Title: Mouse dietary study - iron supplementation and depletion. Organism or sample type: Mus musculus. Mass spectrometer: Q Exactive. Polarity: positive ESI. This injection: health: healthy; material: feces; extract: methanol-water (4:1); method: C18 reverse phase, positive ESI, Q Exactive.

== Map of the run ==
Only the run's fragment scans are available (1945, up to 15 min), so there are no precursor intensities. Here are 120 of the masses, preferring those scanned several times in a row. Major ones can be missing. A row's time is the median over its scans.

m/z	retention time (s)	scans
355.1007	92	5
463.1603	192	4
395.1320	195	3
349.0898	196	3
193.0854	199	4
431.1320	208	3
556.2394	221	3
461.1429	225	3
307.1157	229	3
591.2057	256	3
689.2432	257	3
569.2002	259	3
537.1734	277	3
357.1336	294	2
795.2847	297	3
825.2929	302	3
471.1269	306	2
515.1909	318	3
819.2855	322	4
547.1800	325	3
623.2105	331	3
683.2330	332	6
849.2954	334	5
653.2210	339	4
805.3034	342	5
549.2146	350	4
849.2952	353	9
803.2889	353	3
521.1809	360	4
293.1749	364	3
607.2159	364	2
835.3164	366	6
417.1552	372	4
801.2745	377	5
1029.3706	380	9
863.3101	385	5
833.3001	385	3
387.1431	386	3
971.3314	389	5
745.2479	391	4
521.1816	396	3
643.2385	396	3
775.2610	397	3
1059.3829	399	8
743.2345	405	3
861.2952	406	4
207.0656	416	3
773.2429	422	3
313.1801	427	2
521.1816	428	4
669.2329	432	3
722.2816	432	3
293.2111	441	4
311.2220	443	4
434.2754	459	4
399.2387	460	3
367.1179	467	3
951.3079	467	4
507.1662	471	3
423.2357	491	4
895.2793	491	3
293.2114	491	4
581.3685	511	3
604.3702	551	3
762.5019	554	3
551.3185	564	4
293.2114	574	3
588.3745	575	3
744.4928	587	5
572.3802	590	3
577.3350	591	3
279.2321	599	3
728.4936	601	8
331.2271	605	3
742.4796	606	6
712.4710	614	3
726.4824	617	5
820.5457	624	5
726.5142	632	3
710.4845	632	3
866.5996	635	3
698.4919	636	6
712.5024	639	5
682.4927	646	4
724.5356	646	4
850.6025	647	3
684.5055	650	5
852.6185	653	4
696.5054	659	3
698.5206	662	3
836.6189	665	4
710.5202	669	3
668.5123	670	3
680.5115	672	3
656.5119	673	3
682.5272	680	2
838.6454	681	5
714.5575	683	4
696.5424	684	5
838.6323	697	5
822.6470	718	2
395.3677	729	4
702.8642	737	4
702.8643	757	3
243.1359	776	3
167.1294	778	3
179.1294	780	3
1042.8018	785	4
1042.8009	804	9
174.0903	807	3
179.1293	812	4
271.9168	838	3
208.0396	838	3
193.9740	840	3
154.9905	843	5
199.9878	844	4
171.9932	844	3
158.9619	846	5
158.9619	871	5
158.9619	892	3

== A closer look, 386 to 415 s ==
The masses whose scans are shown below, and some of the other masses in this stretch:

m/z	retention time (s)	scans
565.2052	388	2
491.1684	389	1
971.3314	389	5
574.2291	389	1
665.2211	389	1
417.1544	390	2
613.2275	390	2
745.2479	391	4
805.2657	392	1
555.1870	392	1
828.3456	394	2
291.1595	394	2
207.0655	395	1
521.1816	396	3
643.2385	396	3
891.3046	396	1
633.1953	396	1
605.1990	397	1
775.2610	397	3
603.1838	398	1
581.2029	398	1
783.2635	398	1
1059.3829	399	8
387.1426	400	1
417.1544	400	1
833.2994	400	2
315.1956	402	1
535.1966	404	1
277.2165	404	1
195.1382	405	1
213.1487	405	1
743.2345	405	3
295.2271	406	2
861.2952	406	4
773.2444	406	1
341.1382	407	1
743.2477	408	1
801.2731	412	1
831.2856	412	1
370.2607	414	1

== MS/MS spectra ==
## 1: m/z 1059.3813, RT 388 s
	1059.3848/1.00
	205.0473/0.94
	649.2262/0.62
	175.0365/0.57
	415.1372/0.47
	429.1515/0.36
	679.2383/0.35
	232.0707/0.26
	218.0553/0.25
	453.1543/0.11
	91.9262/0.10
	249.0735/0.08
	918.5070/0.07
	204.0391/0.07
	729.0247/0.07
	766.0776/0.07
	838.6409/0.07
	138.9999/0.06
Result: Ion formula probably C53H64NaO21+.
Peak assignments: 138.9999 C4H4NaO4+; 175.0365 C8H8NaO3+; 205.0473 C9H10NaO4+; 218.0553 C10H11NaO4+•; 232.0707 C11H13NaO4+•; 249.0735 C11H14NaO5+; 415.1372 C20H24NaO8+; 429.1515 C30H21O3+; 453.1543 C23H26NaO8+; 649.2262 C33H38NaO12+; 679.2383 C34H40NaO13+; 1059.3848 C53H64NaO21+ precursor
Possible structures for C53H64O21 [M+Na]+ (probability): COc1cc(C(O)C(CO)Oc2ccc(C(O)C(CO)Oc3c(OC)cc(C4OCC5C(c6cc(OC)c(OC(CO)C(O)c7cc(OC)c(O)c(OC)c7)c(OC)c6)OCC45)cc3OC)cc2OC)ccc1O (in silico) (0.06); COc1cc(C(O)C(CO)Oc2c(OC)cc(C(O)C(CO)Oc3c(OC)cc(C4OCC5C(c6cc(OC)c(OC(CO)C(O)c7ccc(O)c(OC)c7)c(OC)c6)OCC45)cc3OC)cc2OC)ccc1O (in silico) (0.05); something else (0.89)

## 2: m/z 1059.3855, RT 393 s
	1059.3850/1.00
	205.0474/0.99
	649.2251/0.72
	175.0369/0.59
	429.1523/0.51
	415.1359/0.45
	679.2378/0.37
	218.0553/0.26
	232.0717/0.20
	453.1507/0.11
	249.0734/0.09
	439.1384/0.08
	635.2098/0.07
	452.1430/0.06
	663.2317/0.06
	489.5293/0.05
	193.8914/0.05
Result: Ion formula probably C53H64NaO21+.
Peak assignments: 175.0369 C8H8NaO3+; 205.0474 C9H10NaO4+; 218.0553 C10H11NaO4+•; 232.0717 C11H13NaO4+•; 249.0734 C11H14NaO5+; 429.1523 C21H26NaO8+; 439.1384 C22H24NaO8+; 453.1507 C32H21O3+; 663.2317 C32H39O15+; 679.2378 C34H40NaO13+; 1059.3850 C53H64NaO21+ precursor
Possible structures for C53H64O21 [M+Na]+ (probability): COc1cc(C(O)C(CO)Oc2ccc(C(O)C(CO)Oc3c(OC)cc(C4OCC5C(c6cc(OC)c(OC(CO)C(O)c7cc(OC)c(O)c(OC)c7)c(OC)c6)OCC45)cc3OC)cc2OC)ccc1O (in silico) (0.06); COc1cc(C(O)C(CO)Oc2c(OC)cc(C(O)C(CO)Oc3c(OC)cc(C4OCC5C(c6cc(OC)c(OC(CO)C(O)c7ccc(O)c(OC)c7)c(OC)c6)OCC45)cc3OC)cc2OC)ccc1O (in silico) (0.05); something else (0.89)

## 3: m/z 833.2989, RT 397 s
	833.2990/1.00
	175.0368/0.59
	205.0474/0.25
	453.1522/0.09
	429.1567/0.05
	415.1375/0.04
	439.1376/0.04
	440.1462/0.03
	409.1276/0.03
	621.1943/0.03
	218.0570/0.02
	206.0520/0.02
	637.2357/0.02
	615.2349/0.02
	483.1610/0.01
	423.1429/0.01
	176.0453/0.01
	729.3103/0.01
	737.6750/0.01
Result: C42H50NaO16+; most likely C42H50O16 as [M+Na]+. No structure assigned.
Peak assignments: 175.0368 C8H8NaO3+; 205.0474 C9H10NaO4+; 409.1276 C21H22NaO7+; 415.1375 C20H24NaO8+; 429.1567 C23H25O8+; 439.1376 C22H24NaO8+; 453.1522 C23H26NaO8+; 621.1943 C31H34NaO12+; 833.2990 C42H50NaO16+ precursor
Possible structures for C42H50O16 [M+Na]+ (probability): COc1cc(C(O)C(CO)Oc2c(OC)cc(C3OCC4C(c5cc(OC)c(OC(CO)C(O)c6ccc(O)c(OC)c6)c(OC)c5)OCC34)cc2OC)ccc1O (0.22); COc1cc(C(O)C(CO)Oc2ccc(C(O)C(CO)Oc3c(OC)cc(C4OCC5C(c6cc(OC)c(O)c(OC)c6)OCC45)cc3OC)cc2OC)ccc1O (0.06); COc1cc(C(O)C(CO)Oc2c(OC)cc(C(O)C(CO)Oc3c(OC)cc(C4Oc5c(OC)cc(C=CCO)cc5C4CO)cc3OC)cc2OC)ccc1O (0.05); COc1cc(C(O)C(CO)Oc2c(OC)cc(C3OCC4C(c5cc(OC)c(OC(CO)C(O)c6cccc(O)c6OC)c(OC)c5)OCC34)cc2OC)ccc1O (0.04); something else (0.63)

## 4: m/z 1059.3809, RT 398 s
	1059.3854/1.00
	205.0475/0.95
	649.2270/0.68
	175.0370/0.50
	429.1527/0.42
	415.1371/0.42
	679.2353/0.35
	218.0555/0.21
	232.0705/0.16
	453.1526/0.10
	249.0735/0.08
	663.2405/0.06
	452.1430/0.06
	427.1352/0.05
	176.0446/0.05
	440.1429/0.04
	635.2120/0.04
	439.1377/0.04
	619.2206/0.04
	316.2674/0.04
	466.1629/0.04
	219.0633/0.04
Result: Ion formula probably C53H64NaO21+.
Peak assignments: 175.0370 C8H8NaO3+; 205.0475 C9H10NaO4+; 218.0555 C10H11NaO4+•; 219.0633 C10H12NaO4+; 232.0705 C11H13NaO4+•; 249.0735 C11H14NaO5+; 415.1371 C20H24NaO8+; 427.1352 C30H19O3+; 429.1527 C21H26NaO8+; 439.1377 C22H24NaO8+; 453.1526 C23H26NaO8+; 619.2206 C34H35O11+; 635.2120 C32H36NaO12+; 649.2270 C33H38NaO12+; 1059.3854 C53H64NaO21+ precursor
Possible structures for C53H64O21 [M+Na]+ (probability): COc1cc(C(O)C(CO)Oc2ccc(C(O)C(CO)Oc3c(OC)cc(C4OCC5C(c6cc(OC)c(OC(CO)C(O)c7cc(OC)c(O)c(OC)c7)c(OC)c6)OCC45)cc3OC)cc2OC)ccc1O (in silico) (0.06); COc1cc(C(O)C(CO)Oc2c(OC)cc(C(O)C(CO)Oc3c(OC)cc(C4OCC5C(c6cc(OC)c(OC(CO)C(O)c7ccc(O)c(OC)c7)c(OC)c6)OCC45)cc3OC)cc2OC)ccc1O (in silico) (0.05); something else (0.89)

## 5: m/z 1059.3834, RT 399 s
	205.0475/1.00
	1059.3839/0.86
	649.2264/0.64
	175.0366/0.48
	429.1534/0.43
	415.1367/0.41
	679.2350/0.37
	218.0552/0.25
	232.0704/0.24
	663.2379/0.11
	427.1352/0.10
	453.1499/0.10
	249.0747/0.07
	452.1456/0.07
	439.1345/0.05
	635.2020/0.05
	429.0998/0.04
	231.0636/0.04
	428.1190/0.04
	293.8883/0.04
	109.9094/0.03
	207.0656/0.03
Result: Ion formula probably C53H64NaO21+.
Peak assignments: 175.0366 C8H8NaO3+; 205.0475 C9H10NaO4+; 218.0552 C10H11NaO4+•; 231.0636 C11H12NaO4+; 232.0704 C11H13NaO4+•; 249.0747 C11H14NaO5+; 415.1367 C20H24NaO8+; 427.1352 C30H19O3+; 429.0998 C25H17O7+; 429.1534 C21H26NaO8+; 439.1345 C31H19O3+; 453.1499 C32H21O3+; 635.2020 C21H40NaO20+; 649.2264 C33H38NaO12+; 663.2379 C25H43O20+; 1059.3839 C53H64NaO21+ precursor
Possible structures for C53H64O21 [M+Na]+ (probability): COc1cc(C(O)C(CO)Oc2ccc(C(O)C(CO)Oc3c(OC)cc(C4OCC5C(c6cc(OC)c(OC(CO)C(O)c7cc(OC)c(O)c(OC)c7)c(OC)c6)OCC45)cc3OC)cc2OC)ccc1O (in silico) (0.06); COc1cc(C(O)C(CO)Oc2c(OC)cc(C(O)C(CO)Oc3c(OC)cc(C4OCC5C(c6cc(OC)c(OC(CO)C(O)c7ccc(O)c(OC)c7)c(OC)c6)OCC45)cc3OC)cc2OC)ccc1O (in silico) (0.05); something else (0.89)

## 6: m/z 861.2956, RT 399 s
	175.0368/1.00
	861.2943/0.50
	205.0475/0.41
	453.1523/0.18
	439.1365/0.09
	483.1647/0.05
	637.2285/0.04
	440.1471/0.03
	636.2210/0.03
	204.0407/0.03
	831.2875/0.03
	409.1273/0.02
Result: Ion formula probably C43H50NaO17+.
Peak assignments: 175.0368 C8H8NaO3+; 205.0475 C9H10NaO4+; 439.1365 C22H24NaO8+; 453.1523 C23H26NaO8+; 483.1647 C24H28NaO9+; 861.2943 C43H50NaO17+ precursor

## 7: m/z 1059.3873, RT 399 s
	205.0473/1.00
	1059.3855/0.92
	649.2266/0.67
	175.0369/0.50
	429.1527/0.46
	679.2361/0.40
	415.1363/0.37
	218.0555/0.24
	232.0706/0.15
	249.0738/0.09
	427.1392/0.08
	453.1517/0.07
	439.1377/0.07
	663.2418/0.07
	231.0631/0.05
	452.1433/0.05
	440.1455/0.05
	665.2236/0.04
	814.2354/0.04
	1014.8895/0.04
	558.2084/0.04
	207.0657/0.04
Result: Ion formula probably C53H64NaO21+.
Peak assignments: 175.0369 C8H8NaO3+; 205.0473 C9H10NaO4+; 218.0555 C10H11NaO4+•; 231.0631 C11H12NaO4+; 232.0706 C11H13NaO4+•; 249.0738 C11H14NaO5+; 429.1527 C21H26NaO8+; 439.1377 C22H24NaO8+; 649.2266 C33H38NaO12+; 663.2418 C34H40NaO12+; 1059.3855 C53H64NaO21+ precursor
Possible structures for C53H64O21 [M+Na]+ (probability): COc1cc(C(O)C(CO)Oc2ccc(C(O)C(CO)Oc3c(OC)cc(C4OCC5C(c6cc(OC)c(OC(CO)C(O)c7cc(OC)c(O)c(OC)c7)c(OC)c6)OCC45)cc3OC)cc2OC)ccc1O (in silico) (0.06); COc1cc(C(O)C(CO)Oc2c(OC)cc(C(O)C(CO)Oc3c(OC)cc(C4OCC5C(c6cc(OC)c(OC(CO)C(O)c7ccc(O)c(OC)c7)c(OC)c6)OCC45)cc3OC)cc2OC)ccc1O (in silico) (0.05); something else (0.89)

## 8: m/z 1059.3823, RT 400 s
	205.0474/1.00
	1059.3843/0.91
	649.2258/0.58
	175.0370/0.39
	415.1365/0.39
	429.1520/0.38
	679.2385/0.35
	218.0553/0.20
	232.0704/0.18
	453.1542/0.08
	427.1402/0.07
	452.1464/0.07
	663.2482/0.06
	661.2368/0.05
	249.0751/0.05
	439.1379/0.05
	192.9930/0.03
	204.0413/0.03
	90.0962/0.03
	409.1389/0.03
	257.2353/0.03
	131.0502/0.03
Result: Ion formula probably C53H64NaO21+.
Peak assignments: 175.0370 C8H8NaO3+; 205.0474 C9H10NaO4+; 218.0553 C10H11NaO4+•; 249.0751 C11H14NaO5+; 415.1365 C20H24NaO8+; 427.1402 C23H23O8+; 429.1520 C21H26NaO8+; 439.1379 C22H24NaO8+; 453.1542 C23H26NaO8+; 649.2258 C33H38NaO12+; 661.2368 C29H41O17+; 679.2385 C34H40NaO13+; 1059.3843 C53H64NaO21+ precursor
Possible structures for C53H64O21 [M+Na]+ (probability): COc1cc(C(O)C(CO)Oc2ccc(C(O)C(CO)Oc3c(OC)cc(C4OCC5C(c6cc(OC)c(OC(CO)C(O)c7cc(OC)c(O)c(OC)c7)c(OC)c6)OCC45)cc3OC)cc2OC)ccc1O (in silico) (0.06); COc1cc(C(O)C(CO)Oc2c(OC)cc(C(O)C(CO)Oc3c(OC)cc(C4OCC5C(c6cc(OC)c(OC(CO)C(O)c7ccc(O)c(OC)c7)c(OC)c6)OCC45)cc3OC)cc2OC)ccc1O (in silico) (0.05); something else (0.89)

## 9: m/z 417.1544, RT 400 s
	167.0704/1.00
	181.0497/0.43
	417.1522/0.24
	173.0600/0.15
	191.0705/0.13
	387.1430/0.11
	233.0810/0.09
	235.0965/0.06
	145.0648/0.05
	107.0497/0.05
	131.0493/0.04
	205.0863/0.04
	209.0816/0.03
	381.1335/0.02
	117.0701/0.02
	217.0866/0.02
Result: Tentatively Ciwujiatone, COc1cc(C(=O)C2COC(c3cc(OC)c(O)c(OC)c3)C2CO)cc(OC)c1O (C22H26O9, [M+H-H2O]+). Likely class: Furanoid lignans.
Peak assignments: 107.0497 C7H7O+; 131.0493 C9H7O+; 145.0648 C10H9O+; 167.0704 C9H11O3+; 173.0600 C11H9O2+; 181.0497 C9H9O4+; 191.0705 C11H11O3+; 205.0863 C12H13O3+; 233.0810 C13H13O4+; 235.0965 C13H15O4+; 417.1522 C22H25O8+ precursor
Possible structures for C22H26O9 [M+H-H2O]+ (probability): Ciwujiatone, COc1cc(C(=O)C2COC(c3cc(OC)c(O)c(OC)c3)C2CO)cc(OC)c1O (0.58); COc1cc(C2OCC3C2COC3(O)c2cc(OC)c(O)c(OC)c2)cc(OC)c1O (in silico) (0.03); something else (0.39)

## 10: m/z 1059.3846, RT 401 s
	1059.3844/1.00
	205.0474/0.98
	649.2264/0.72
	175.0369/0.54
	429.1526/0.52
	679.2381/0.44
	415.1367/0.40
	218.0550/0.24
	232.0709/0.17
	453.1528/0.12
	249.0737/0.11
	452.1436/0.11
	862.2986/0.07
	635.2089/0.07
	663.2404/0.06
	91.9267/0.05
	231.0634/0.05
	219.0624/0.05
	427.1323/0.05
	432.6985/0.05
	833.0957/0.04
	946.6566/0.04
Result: Ion formula probably C53H64NaO21+.
Peak assignments: 175.0369 C8H8NaO3+; 205.0474 C9H10NaO4+; 218.0550 C10H11NaO4+•; 231.0634 C11H12NaO4+; 232.0709 C11H13NaO4+•; 249.0737 C11H14NaO5+; 415.1367 C20H24NaO8+; 429.1526 C21H26NaO8+; 452.1436 C32H20O3+•; 453.1528 C23H26NaO8+; 649.2264 C33H38NaO12+; 679.2381 C34H40NaO13+; 1059.3844 C53H64NaO21+ precursor
Possible structures for C53H64O21 [M+Na]+ (probability): COc1cc(C(O)C(CO)Oc2ccc(C(O)C(CO)Oc3c(OC)cc(C4OCC5C(c6cc(OC)c(OC(CO)C(O)c7cc(OC)c(O)c(OC)c7)c(OC)c6)OCC45)cc3OC)cc2OC)ccc1O (in silico) (0.06); COc1cc(C(O)C(CO)Oc2c(OC)cc(C(O)C(CO)Oc3c(OC)cc(C4OCC5C(c6cc(OC)c(OC(CO)C(O)c7ccc(O)c(OC)c7)c(OC)c6)OCC45)cc3OC)cc2OC)ccc1O (in silico) (0.05); something else (0.89)

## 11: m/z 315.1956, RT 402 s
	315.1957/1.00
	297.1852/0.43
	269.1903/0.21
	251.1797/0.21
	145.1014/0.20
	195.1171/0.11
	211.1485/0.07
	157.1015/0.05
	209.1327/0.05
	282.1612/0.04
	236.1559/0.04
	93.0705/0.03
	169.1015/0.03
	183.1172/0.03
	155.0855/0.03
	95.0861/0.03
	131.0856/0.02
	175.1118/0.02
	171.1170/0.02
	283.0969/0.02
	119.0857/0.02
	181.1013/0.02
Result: Ion formula C20H27O3+; adduct and structure open. Likely class: Prenol lipids.
Peak assignments: 93.0705 C7H9+; 95.0861 C7H11+; 119.0857 C9H11+; 131.0856 C10H11+; 145.1014 C11H13+; 155.0855 C12H11+; 157.1015 C12H13+; 169.1015 C13H13+; 171.1170 C13H15+; 175.1118 C12H15O+; 181.1013 C14H13+; 183.1172 C14H15+; 195.1171 C15H15+; 209.1327 C16H17+; 211.1485 C16H19+; 251.1797 C19H23+ (loss of CH2O2 + H2O); 269.1903 C19H25O+ (loss of CH2O2); 297.1852 C20H25O2+ (loss of H2O); 315.1957 C20H27O3+ precursor

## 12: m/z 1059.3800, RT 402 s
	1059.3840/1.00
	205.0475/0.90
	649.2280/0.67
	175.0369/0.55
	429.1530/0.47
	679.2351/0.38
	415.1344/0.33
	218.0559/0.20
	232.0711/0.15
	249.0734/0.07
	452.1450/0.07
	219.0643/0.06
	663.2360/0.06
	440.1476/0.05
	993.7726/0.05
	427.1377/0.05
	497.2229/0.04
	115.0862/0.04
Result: Ion formula probably C53H64NaO21+.
Peak assignments: 175.0369 C8H8NaO3+; 205.0475 C9H10NaO4+; 218.0559 C10H11NaO4+•; 219.0643 C10H12NaO4+; 232.0711 C11H13NaO4+•; 249.0734 C11H14NaO5+; 415.1344 C29H19O3+; 427.1377 C21H24NaO8+; 429.1530 C21H26NaO8+; 497.2229 C19H38NaO13+; 649.2280 C33H38NaO12+; 1059.3840 C53H64NaO21+ precursor
Possible structures for C53H64O21 [M+Na]+ (probability): COc1cc(C(O)C(CO)Oc2ccc(C(O)C(CO)Oc3c(OC)cc(C4OCC5C(c6cc(OC)c(OC(CO)C(O)c7cc(OC)c(O)c(OC)c7)c(OC)c6)OCC45)cc3OC)cc2OC)ccc1O (in silico) (0.06); COc1cc(C(O)C(CO)Oc2c(OC)cc(C(O)C(CO)Oc3c(OC)cc(C4OCC5C(c6cc(OC)c(OC(CO)C(O)c7ccc(O)c(OC)c7)c(OC)c6)OCC45)cc3OC)cc2OC)ccc1O (in silico) (0.05); something else (0.89)

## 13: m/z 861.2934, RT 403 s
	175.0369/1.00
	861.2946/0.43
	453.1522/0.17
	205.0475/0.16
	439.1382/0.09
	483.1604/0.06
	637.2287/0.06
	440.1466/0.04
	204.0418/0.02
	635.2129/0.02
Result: Ion formula probably C43H50NaO17+.
Peak assignments: 175.0369 C8H8NaO3+; 205.0475 C9H10NaO4+; 439.1382 C22H24NaO8+; 453.1522 C23H26NaO8+; 861.2946 C43H50NaO17+ precursor

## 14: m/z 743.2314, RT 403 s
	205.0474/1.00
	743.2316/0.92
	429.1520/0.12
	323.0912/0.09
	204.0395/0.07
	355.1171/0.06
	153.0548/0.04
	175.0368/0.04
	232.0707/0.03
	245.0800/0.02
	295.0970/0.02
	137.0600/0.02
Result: Tentative formulas, best first: C38H40NaO14+, score 0.26. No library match.

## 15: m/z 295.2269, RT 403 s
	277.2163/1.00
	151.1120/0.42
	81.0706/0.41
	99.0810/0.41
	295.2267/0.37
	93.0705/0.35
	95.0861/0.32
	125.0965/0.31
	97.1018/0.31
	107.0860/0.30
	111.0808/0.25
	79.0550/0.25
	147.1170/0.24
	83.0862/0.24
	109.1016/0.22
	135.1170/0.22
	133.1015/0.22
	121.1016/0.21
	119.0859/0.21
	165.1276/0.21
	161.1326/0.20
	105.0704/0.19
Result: Ion formula C18H31O3+; adduct and structure open.
Peak assignments: 79.0550 C6H7+; 81.0706 C6H9+; 83.0862 C6H11+; 93.0705 C7H9+; 95.0861 C7H11+; 97.1018 C7H13+; 99.0810 C6H11O+; 105.0704 C8H9+; 107.0860 C8H11+; 109.1016 C8H13+; 111.0808 C7H11O+; 119.0859 C9H11+; 121.1016 C9H13+; 125.0965 C8H13O+; 133.1015 C10H13+; 135.1170 C10H15+; 147.1170 C11H15+; 151.1120 C10H15O+; 161.1326 C12H17+; 165.1276 C11H17O+; 277.2163 C18H29O2+ (loss of H2O); 295.2267 C18H31O3+ precursor

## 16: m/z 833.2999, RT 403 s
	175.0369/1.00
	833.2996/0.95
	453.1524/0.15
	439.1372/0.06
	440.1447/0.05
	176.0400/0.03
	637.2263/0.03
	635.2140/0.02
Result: C42H50NaO16+; most likely C42H50O16 as [M+Na]+. No structure assigned.
Peak assignments: 175.0369 C8H8NaO3+; 439.1372 C22H24NaO8+; 453.1524 C23H26NaO8+; 833.2996 C42H50NaO16+ precursor
Possible structures for C42H50O16 [M+Na]+ (probability): COc1cc(C(O)C(CO)Oc2c(OC)cc(C3OCC4C(c5cc(OC)c(OC(CO)C(O)c6ccc(O)c(OC)c6)c(OC)c5)OCC34)cc2OC)ccc1O (0.22); COc1cc(C(O)C(CO)Oc2ccc(C(O)C(CO)Oc3c(OC)cc(C4OCC5C(c6cc(OC)c(O)c(OC)c6)OCC45)cc3OC)cc2OC)ccc1O (0.06); COc1cc(C(O)C(CO)Oc2c(OC)cc(C(O)C(CO)Oc3c(OC)cc(C4Oc5c(OC)cc(C=CCO)cc5C4CO)cc3OC)cc2OC)ccc1O (0.05); COc1cc(C(O)C(CO)Oc2c(OC)cc(C3OCC4C(c5cc(OC)c(OC(CO)C(O)c6cccc(O)c6OC)c(OC)c5)OCC34)cc2OC)ccc1O (0.04); something else (0.63)

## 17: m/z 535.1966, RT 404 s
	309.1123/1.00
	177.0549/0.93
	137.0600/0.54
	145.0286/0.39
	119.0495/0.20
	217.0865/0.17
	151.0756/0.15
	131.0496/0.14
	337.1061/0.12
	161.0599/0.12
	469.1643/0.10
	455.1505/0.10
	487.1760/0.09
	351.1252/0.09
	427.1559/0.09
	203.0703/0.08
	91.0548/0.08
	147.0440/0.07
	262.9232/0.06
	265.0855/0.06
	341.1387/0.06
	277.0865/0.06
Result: C30H31O9+; most likely C30H30O9 as [M+H]+. No structure assigned.
Peak assignments: 91.0548 C7H7+; 119.0495 C8H7O+; 131.0496 C9H7O+; 137.0600 C8H9O2+; 145.0286 C9H5O2+; 147.0440 C9H7O2+; 151.0756 C9H11O2+; 161.0599 C10H9O2+; 177.0549 C10H9O3+; 203.0703 C12H11O3+; 217.0865 C13H13O3+; 277.0865 C18H13O3+; 309.1123 C19H17O4+; 341.1387 C20H21O5+; 427.1559 C27H23O5+; 455.1505 C28H23O6+; 487.1760 C29H27O7+ (loss of CH4O2)
Possible structures for C30H30O9 [M+H]+ (probability): COC(=O)C=Cc1ccc(OC(CO)C(Oc2ccc(C=CC(=O)OC)cc2)c2ccc(O)c(OC)c2)cc1 (0.17); something else (0.83)

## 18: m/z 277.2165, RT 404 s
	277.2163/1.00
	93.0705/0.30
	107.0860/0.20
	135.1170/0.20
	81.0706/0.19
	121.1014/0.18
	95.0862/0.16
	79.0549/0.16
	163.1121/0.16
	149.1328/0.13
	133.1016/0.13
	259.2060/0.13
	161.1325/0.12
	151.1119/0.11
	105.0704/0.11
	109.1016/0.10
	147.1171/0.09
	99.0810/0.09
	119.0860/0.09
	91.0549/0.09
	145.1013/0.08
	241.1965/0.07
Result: Ion formula C18H29O2+; adduct and structure open.
Peak assignments: 79.0549 C6H7+; 81.0706 C6H9+; 91.0549 C7H7+; 93.0705 C7H9+; 95.0862 C7H11+; 99.0810 C6H11O+; 105.0704 C8H9+; 107.0860 C8H11+; 109.1016 C8H13+; 119.0860 C9H11+; 121.1014 C9H13+; 133.1016 C10H13+; 135.1170 C10H15+; 145.1013 C11H13+; 147.1171 C11H15+; 149.1328 C11H17+; 151.1119 C10H15O+; 161.1325 C12H17+; 163.1121 C11H15O+; 241.1965 C18H25+ (loss of 2 H2O); 259.2060 C18H27O+ (loss of H2O); 277.2163 C18H29O2+ precursor

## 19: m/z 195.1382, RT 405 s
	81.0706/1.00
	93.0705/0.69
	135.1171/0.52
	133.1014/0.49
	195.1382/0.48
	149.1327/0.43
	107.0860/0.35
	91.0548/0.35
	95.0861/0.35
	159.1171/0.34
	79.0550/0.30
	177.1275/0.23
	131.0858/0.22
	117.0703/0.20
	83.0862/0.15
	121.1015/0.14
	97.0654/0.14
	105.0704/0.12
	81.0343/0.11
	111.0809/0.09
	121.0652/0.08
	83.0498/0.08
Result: Ion formula C12H19O2+; adduct and structure open.
Peak assignments: 79.0550 C6H7+; 81.0343 C5H5O+; 81.0706 C6H9+; 83.0498 C5H7O+; 83.0862 C6H11+; 91.0548 C7H7+; 93.0705 C7H9+; 95.0861 C7H11+; 97.0654 C6H9O+ (loss of C6H10O); 105.0704 C8H9+ (loss of C4H10O2); 107.0860 C8H11+ (loss of C4H8O2); 111.0809 C7H11O+ (loss of C5H8O); 117.0703 C9H9+; 121.0652 C8H9O+ (loss of C4H10O); 121.1015 C9H13+ (loss of C3H6O2); 131.0858 C10H11+; 133.1014 C10H13+ (loss of C2H6O2); 135.1171 C10H15+ (loss of C2H4O2); 149.1327 C11H17+ (loss of CH2O2); 159.1171 C12H15+ (loss of 2 H2O); 177.1275 C12H17O+ (loss of H2O); 195.1382 C12H19O2+ precursor

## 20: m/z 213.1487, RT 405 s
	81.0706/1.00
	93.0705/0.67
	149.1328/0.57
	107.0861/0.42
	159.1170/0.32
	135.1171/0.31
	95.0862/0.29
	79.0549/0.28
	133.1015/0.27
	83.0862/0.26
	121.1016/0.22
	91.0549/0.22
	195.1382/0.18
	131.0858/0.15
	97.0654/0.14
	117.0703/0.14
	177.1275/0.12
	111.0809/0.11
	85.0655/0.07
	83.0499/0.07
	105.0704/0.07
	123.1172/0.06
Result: Ion formula C12H21O3+; adduct and structure open.
Peak assignments: 79.0549 C6H7+; 81.0706 C6H9+; 83.0499 C5H7O+; 83.0862 C6H11+; 85.0655 C5H9O+; 91.0549 C7H7+; 93.0705 C7H9+; 95.0862 C7H11+; 97.0654 C6H9O+; 105.0704 C8H9+; 107.0861 C8H11+; 111.0809 C7H11O+; 117.0703 C9H9+; 121.1016 C9H13+ (loss of C3H8O3); 123.1172 C9H15+ (loss of C3H6O3); 131.0858 C10H11+; 133.1015 C10H13+; 135.1171 C10H15+ (loss of C2H6O3); 149.1328 C11H17+ (loss of CH2O2 + H2O); 159.1170 C12H15+ (loss of 3 H2O); 177.1275 C12H17O+ (loss of 2 H2O); 195.1382 C12H19O2+ (loss of H2O)

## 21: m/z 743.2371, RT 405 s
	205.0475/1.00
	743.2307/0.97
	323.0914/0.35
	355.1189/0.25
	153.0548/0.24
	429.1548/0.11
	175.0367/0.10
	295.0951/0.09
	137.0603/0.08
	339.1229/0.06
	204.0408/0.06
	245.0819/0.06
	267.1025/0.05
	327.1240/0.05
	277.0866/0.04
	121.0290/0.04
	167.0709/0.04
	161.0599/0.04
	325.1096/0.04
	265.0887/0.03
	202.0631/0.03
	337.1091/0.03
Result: Low-mass fragments fit 153.0548 C8H9O3+, 137.0603 C8H9O2+. Formula: undetermined. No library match.

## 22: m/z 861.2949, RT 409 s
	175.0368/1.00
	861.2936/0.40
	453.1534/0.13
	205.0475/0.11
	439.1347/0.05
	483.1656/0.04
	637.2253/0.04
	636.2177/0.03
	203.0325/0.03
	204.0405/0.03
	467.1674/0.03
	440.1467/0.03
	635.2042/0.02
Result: Ion formula probably C43H50NaO17+.
Peak assignments: 175.0368 C8H8NaO3+; 205.0475 C9H10NaO4+; 439.1347 C31H19O3+; 453.1534 C23H26NaO8+; 861.2936 C43H50NaO17+ precursor

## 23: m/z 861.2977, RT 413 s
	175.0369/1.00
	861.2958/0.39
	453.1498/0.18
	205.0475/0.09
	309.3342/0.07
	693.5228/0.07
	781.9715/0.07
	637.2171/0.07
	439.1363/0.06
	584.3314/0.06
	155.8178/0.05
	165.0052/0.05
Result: Ion formula probably C43H50NaO17+.
Peak assignments: 175.0369 C8H8NaO3+; 205.0475 C9H10NaO4+; 453.1498 C32H21O3+; 861.2958 C43H50NaO17+ precursor

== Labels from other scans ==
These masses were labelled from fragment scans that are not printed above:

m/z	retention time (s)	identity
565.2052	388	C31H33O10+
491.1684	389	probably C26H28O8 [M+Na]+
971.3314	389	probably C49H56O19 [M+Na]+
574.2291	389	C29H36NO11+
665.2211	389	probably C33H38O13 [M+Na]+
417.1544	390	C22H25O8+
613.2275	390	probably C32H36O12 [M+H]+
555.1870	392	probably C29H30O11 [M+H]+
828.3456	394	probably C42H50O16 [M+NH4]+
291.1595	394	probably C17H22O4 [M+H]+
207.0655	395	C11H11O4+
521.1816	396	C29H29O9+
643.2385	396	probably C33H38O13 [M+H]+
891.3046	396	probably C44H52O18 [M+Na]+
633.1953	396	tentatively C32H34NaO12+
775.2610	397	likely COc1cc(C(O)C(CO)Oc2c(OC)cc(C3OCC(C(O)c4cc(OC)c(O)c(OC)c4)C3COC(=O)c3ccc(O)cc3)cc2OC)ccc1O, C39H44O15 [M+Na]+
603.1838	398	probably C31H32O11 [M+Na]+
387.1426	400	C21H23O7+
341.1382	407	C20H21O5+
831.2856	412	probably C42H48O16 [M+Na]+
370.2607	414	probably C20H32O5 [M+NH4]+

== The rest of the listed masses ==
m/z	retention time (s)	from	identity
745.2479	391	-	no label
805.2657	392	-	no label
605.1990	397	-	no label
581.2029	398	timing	probably [M+H]+ of the molecule that gives 603.1838 (C31H32O11)
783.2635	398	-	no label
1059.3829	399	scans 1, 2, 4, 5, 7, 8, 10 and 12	tentatively C53H64NaO21+
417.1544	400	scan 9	tentatively Ciwujiatone, C22H26O9 [M+H-H2O]+
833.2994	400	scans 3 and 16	probably C42H50O16 [M+Na]+
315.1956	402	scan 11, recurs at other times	C20H27O3+ (perhaps background, or a peak's tail)
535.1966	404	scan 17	probably C30H30O9 [M+H]+
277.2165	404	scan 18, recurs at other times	C18H29O2+ (perhaps background, or a peak's tail)
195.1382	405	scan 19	C12H19O2+
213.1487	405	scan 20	C12H21O3+
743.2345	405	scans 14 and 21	no label
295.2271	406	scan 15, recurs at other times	C18H31O3+ (perhaps background, or a peak's tail)
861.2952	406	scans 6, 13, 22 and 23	tentatively C43H50NaO17+
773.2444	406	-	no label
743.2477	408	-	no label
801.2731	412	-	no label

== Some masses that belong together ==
- At 398 s, 2 masses probably come from one molecule, C31H32O11: 603.1838 [M+Na]+ and 581.2029 [M+H]+.